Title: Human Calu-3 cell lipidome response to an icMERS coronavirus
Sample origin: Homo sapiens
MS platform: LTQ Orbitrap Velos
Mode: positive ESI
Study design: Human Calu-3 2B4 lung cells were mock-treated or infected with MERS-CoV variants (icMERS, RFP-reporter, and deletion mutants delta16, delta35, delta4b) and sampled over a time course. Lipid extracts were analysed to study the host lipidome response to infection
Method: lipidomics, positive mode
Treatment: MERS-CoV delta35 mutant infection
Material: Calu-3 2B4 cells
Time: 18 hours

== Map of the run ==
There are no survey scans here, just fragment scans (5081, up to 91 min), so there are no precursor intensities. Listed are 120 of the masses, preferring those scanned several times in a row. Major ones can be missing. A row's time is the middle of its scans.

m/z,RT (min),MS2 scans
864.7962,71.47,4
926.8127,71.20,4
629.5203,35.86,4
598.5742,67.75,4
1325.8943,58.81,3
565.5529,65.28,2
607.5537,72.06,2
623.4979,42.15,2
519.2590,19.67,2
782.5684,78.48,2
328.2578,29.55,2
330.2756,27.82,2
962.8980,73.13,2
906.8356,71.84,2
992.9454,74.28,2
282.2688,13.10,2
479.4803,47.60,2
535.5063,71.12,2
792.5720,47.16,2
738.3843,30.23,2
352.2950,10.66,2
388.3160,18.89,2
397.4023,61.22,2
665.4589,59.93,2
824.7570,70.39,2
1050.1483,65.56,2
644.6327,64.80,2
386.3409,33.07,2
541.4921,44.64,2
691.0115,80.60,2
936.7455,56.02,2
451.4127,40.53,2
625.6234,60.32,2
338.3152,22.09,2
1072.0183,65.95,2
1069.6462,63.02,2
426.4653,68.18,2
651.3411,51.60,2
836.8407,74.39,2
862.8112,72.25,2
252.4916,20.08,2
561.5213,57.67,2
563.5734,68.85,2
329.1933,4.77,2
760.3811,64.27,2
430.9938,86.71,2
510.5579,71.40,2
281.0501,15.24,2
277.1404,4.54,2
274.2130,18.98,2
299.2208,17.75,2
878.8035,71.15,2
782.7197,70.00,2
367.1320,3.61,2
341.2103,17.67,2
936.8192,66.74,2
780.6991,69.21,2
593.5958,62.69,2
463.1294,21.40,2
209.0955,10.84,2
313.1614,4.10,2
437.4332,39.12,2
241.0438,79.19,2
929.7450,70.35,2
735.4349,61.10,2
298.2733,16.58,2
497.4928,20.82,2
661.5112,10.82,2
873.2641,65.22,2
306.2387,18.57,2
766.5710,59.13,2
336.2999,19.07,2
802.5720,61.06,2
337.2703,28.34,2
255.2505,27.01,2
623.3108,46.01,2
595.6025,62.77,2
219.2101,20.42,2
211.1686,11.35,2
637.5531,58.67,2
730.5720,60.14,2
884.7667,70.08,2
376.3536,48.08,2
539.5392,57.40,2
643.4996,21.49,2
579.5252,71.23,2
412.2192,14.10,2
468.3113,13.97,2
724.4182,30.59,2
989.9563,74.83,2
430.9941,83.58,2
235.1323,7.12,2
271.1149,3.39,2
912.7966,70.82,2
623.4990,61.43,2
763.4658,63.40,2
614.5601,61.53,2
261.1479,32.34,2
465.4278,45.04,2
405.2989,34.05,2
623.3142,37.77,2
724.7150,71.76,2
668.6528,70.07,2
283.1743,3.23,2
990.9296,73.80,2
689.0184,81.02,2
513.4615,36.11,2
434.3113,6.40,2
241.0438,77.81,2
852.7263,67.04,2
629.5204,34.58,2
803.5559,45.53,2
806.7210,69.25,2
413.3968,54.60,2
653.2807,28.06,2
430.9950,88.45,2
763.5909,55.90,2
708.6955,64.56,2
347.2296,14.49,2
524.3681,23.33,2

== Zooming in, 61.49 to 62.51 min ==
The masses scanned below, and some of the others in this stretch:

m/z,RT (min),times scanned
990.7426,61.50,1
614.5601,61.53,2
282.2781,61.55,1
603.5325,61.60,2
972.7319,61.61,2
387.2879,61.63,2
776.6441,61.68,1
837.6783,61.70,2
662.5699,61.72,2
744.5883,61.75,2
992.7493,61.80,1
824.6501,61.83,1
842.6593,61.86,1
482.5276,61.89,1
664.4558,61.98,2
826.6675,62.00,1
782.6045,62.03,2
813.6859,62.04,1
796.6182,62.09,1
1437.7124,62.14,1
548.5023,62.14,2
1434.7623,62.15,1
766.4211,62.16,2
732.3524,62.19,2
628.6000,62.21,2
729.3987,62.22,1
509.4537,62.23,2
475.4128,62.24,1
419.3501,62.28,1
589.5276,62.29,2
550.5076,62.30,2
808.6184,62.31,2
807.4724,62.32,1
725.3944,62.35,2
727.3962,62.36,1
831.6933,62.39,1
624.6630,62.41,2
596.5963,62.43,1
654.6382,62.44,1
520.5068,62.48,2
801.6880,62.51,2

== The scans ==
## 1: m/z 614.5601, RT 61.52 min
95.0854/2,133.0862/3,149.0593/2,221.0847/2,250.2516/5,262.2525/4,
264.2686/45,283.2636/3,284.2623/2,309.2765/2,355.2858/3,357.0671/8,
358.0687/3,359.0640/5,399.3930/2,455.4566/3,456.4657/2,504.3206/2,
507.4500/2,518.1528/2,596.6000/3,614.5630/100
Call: Reads as inorganic or metal-containing ion. This scan alone may not settle the call.

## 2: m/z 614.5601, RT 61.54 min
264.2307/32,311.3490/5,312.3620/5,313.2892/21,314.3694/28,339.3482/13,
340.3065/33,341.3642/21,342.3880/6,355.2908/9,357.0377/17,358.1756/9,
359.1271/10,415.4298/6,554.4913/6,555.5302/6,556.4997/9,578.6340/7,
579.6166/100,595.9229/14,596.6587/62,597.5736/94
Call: Reads as inorganic or metal-containing ion. This scan alone may not settle the call.

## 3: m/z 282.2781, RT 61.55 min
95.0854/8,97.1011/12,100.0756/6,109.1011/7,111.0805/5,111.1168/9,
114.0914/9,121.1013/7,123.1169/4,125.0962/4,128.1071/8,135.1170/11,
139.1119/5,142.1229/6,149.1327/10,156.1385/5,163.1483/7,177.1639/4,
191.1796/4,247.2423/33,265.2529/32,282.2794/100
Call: A weak lead: FA 18:1 amide, C18H35NO, [M+H]+.
Annotated peaks:
  282.2794: precursor
  265.2529: C18H33O+ (NH3 lost)
  247.2423: C18H31+ (H2O + NH3 lost)
  156.1385: C9H18NO+
  149.1327: C11H17+
  142.1229: C8H16NO+
  139.1119: C9H15O+
  135.1170: C10H15+
  128.1071: C7H14NO+
  125.0962: C8H13O+
  123.1169: C9H15+
  121.1013: C9H13+
  114.0914: C6H12NO+
  111.1168: C8H15+
  111.0805: C7H11O+
  109.1011: C8H13+
  100.0756: C5H10NO+
  97.1011: C7H13+
  95.0854: C7H11+

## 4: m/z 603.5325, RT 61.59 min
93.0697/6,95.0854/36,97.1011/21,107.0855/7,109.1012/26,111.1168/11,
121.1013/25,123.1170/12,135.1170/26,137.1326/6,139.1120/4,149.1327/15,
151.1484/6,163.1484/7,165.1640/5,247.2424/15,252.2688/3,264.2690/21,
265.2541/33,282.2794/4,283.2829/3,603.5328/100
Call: Ion C39H71O4+, likely [M+H-H2O]+ of C39H72O5; structure open.
Annotated peaks:
  603.5328: precursor
  247.2424: C18H31+
  165.1640: C12H21+
  163.1484: C12H19+
  151.1484: C11H19+
  149.1327: C11H17+
  139.1120: C9H15O+
  137.1326: C10H17+
  135.1170: C10H15+
  123.1170: C9H15+
  121.1013: C9H13+
  111.1168: C8H15+
  109.1012: C8H13+
  107.0855: C8H11+
  97.1011: C7H13+
  95.0854: C7H11+
  93.0697: C7H9+

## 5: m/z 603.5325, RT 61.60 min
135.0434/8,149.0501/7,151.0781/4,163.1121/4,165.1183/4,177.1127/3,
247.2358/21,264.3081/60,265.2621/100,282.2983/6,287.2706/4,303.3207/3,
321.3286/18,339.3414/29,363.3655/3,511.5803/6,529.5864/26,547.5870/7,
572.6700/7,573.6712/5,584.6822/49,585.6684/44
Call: Ion formula probably C39H71O4+. Some main peaks are unassigned, so the spectrum may be mixed.

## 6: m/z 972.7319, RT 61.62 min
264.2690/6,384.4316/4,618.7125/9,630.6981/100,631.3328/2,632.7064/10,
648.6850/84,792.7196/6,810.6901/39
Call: Ion formula C54H102NO13+; adduct and structure open. This scan alone may not settle the call.

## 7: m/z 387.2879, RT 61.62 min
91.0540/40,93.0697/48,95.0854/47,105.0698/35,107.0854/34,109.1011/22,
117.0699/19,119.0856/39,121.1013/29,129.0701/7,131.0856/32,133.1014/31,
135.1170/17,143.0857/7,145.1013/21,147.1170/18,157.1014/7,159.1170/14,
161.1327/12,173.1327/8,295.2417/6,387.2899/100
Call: Level 3: related to the [M+H]+ ion of a known compound, CC1=CC(=O)C(=O)C(C)CC(CO)C(C)CC2C=C(C)C2CC1, with +C5H8 (+68.0626 Da). That gives C25H38O3 ([M+H]+). The scaffold is a hypothesis.
Annotated peaks:
  387.2899: precursor
  295.2417: C22H31+ (C3H8O3 lost)
  173.1327: C13H17+
  161.1327: C12H17+
  159.1170: C12H15+
  157.1014: C12H13+
  147.1170: C11H15+
  145.1013: C11H13+
  143.0857: C11H11+
  135.1170: C10H15+
  133.1014: C10H13+
  131.0856: C10H11+
  121.1013: C9H13+
  119.0856: C9H11+
  117.0699: C9H9+
  109.1011: C8H13+
  107.0854: C8H11+
  105.0698: C8H9+
  95.0854: C7H11+
  93.0697: C7H9+
  91.0540: C7H7+

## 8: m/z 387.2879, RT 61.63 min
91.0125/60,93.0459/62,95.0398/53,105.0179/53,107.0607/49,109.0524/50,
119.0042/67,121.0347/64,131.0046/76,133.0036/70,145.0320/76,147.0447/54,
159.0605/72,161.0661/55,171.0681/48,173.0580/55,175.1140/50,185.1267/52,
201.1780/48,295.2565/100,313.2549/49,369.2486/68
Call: Ion formula C25H39O3+; adduct and structure open. This scan alone may not settle the call. Some main peaks are unassigned, so the spectrum may be mixed.

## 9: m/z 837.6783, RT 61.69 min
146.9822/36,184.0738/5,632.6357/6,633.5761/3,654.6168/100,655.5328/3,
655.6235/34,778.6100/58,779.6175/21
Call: Ion C47H95N2NaO6P+, likely [M+Na]+ of C47H95N2O6P; structure open. Likely class: Sphingolipids.
Annotated peaks:
  778.6100: C44H86NNaO6P+ (C3H9N lost)
  632.6357: C42H82NO2+
  146.9822: C2H5NaO4P+

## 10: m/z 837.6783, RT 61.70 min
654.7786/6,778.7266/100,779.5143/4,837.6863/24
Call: Ion formula C47H95N2NaO6P+; adduct and structure open. This scan alone may not settle the call. Some main peaks are unassigned, so the spectrum may be mixed.

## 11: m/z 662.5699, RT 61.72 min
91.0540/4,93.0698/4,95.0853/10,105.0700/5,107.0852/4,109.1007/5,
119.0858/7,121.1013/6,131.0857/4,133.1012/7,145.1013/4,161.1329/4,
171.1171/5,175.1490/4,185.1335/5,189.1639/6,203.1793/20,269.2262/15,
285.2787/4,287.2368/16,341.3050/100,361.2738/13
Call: diacylglycerol; DG 18:0_20:4; C41H72O5; [M+NH4]+.
Annotated peaks:
  361.2738: C23H37O3+
  341.3050: C21H41O3+
  287.2368: C20H31O+
  269.2262: C20H29+
  203.1793: C15H23+
  189.1639: C14H21+
  185.1335: C14H17+
  175.1490: C13H19+
  171.1171: C13H15+
  133.1012: C10H13+
  121.1013: C9H13+
  119.0858: C9H11+
  109.1007: C8H13+
  105.0700: C8H9+
  95.0853: C7H11+
  93.0698: C7H9+
  91.0540: C7H7+

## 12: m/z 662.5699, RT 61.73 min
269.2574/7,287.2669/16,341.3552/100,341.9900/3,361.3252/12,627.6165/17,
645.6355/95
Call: Ion formula probably C41H76NO5+. Another ion of the same compound would help confirm this. Some main peaks are unassigned, so the spectrum may be mixed.

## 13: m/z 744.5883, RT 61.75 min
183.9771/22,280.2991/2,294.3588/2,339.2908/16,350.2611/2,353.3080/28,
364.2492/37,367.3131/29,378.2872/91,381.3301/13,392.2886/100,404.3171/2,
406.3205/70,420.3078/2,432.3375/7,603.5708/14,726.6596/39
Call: Ion formula probably C42H83NO7P+. This scan alone may not settle the call.

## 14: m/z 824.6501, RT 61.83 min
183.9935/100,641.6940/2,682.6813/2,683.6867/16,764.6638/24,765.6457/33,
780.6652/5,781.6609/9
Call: Ion formula probably C48H91NO7P+. This scan alone may not settle the call.

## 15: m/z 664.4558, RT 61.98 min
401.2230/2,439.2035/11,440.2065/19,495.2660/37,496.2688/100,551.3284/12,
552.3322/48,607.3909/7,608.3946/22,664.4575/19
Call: Ion formula probably C42H64O4P+. What was isolated is the M+1 isotope of that ion.

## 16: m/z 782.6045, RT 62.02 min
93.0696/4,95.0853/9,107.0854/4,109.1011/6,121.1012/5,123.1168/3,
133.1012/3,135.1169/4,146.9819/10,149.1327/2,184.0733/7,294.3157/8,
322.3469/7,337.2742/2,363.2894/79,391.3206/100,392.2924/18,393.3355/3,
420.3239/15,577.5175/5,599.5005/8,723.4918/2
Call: Ion formula C45H85NO7P+; adduct and structure open.
Annotated peaks:
  577.5175: C37H69O4+
  420.3239: C22H47NO4P+
  392.2924: C20H43NO4P+
  391.3206: C25H43O3+
  363.2894: C23H39O3+
  322.3469: C22H44N+
  294.3157: C20H40N+
  184.0733: C5H15NO4P+
  121.1012: C9H13+
  109.1011: C8H13+
  95.0853: C7H11+

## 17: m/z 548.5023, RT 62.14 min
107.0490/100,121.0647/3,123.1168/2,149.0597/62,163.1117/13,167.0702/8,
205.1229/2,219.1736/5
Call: Likely Irganox 1076, CCCCCCCCCCCCCCCCCCOC(=O)CCc1cc(C(C)(C)C)c(O)c(C(C)(C)C)c1 or a close isomer (C35H62O3, [M+NH4]+).
Annotated peaks:
  219.1736: C15H23O+
  167.0702: C9H11O3+
  163.1117: C11H15O+
  149.0597: C9H9O2+
  107.0490: C7H7O+

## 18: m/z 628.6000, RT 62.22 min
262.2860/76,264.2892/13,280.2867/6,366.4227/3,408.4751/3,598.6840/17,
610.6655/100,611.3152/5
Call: Ion formula C42H78NO2+; adduct and structure open. This scan alone may not settle the call. Some main peaks are unassigned, so the spectrum may be mixed.

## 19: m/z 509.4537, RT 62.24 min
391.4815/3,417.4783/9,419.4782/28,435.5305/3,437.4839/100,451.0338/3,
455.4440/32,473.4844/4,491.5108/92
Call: Ion formula probably C32H61O4+. This scan alone may not settle the call. Some main peaks are unassigned, so the spectrum may be mixed.

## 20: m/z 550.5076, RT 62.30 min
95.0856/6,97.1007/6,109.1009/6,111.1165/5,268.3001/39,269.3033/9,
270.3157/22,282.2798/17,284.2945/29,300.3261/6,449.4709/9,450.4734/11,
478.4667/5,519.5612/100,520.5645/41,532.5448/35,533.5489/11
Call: Ion formula probably C35H66NO3+. What was isolated is the M+2 isotope of that ion.

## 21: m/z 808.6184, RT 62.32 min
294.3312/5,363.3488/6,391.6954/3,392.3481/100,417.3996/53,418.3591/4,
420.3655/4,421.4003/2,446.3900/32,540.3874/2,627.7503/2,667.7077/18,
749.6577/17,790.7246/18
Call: Ion formula C47H87NO7P+; adduct and structure open. This scan alone may not settle the call. Some main peaks are unassigned, so the spectrum may be mixed.

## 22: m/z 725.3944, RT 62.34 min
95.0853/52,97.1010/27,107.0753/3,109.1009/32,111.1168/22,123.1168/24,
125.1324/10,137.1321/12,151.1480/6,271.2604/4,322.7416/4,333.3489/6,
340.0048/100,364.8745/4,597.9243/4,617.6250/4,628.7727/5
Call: By mass alone: 151.1480 C11H19+, 137.1321 C10H17+, 125.1324 C9H17+, 123.1168 C9H15+, 111.1168 C8H15+, 109.1009 C8H13+, 97.1010 C7H13+, 95.0853 C7H11+.

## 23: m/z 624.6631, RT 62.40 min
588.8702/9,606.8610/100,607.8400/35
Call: Reads as inorganic or metal-containing ion. This scan alone may not settle the call.

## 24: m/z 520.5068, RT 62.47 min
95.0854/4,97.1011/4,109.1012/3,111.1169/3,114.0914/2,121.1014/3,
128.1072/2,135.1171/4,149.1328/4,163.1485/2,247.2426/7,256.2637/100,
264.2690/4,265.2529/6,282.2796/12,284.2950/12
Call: [M+H]+ of C34H65NO2; a weak lead is N-hexadecanoyloctadec-9-enamide, CCCCCCCCC=CCCCCCCCC(=O)NC(=O)CCCCCCCCCCCCCCC or something close to it.
Annotated peaks:
  284.2950: C18H38NO+
  282.2796: C18H36NO+
  265.2529: C18H33O+
  256.2637: C16H34NO+
  247.2426: C18H31+
  97.1011: C7H13+

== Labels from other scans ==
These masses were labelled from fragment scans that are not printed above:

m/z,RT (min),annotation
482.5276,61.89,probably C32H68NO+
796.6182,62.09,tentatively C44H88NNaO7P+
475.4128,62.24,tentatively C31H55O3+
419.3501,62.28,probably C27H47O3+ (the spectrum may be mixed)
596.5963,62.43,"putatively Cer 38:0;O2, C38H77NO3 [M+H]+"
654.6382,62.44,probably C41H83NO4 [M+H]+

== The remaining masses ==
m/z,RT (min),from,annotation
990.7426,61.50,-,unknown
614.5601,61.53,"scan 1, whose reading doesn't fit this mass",unknown
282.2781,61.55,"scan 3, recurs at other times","tentatively FA 18:1 amide, C18H35NO [M+H]+, usually a lab contaminant (perhaps background, or a peak's tail)"
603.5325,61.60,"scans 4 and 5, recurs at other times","probably C39H72O5 [M+H-H2O]+ (perhaps background, or a peak's tail)"
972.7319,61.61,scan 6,probably C54H102NO13+
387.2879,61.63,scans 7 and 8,probably C25H38O3 [M+H]+
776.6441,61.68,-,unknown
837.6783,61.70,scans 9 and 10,probably C47H95N2O6P [M+Na]+
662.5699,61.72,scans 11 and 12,"DG 18:0_20:4, C41H72O5 [M+NH4]+"
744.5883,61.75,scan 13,tentatively C42H83NO7P+
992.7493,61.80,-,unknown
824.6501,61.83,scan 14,tentatively C48H91NO7P+
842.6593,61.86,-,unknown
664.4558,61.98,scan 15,perhaps an isotope peak of C42H64O4P+
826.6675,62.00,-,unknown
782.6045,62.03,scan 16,C45H85NO7P+
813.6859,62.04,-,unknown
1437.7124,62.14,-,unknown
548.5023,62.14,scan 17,"likely Irganox 1076 or an isomer, C35H62O3 [M+NH4]+, usually a lab contaminant"
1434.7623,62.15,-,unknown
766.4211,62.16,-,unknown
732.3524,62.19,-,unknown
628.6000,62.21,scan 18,probably C42H78NO2+ (the spectrum may be mixed)
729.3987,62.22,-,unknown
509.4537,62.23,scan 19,tentatively C32H61O4+ (the spectrum may be mixed)
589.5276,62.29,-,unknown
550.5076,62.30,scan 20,perhaps an isotope peak of C35H66NO3+
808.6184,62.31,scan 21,probably C47H87NO7P+ (the spectrum may be mixed)
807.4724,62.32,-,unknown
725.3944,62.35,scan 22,unknown
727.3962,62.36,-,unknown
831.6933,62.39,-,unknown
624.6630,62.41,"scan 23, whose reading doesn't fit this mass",unknown
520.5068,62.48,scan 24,"tentatively N-hexadecanoyloctadec-9-enamide or an isomer, C34H65NO2 [M+H]+, usually a lab contaminant"
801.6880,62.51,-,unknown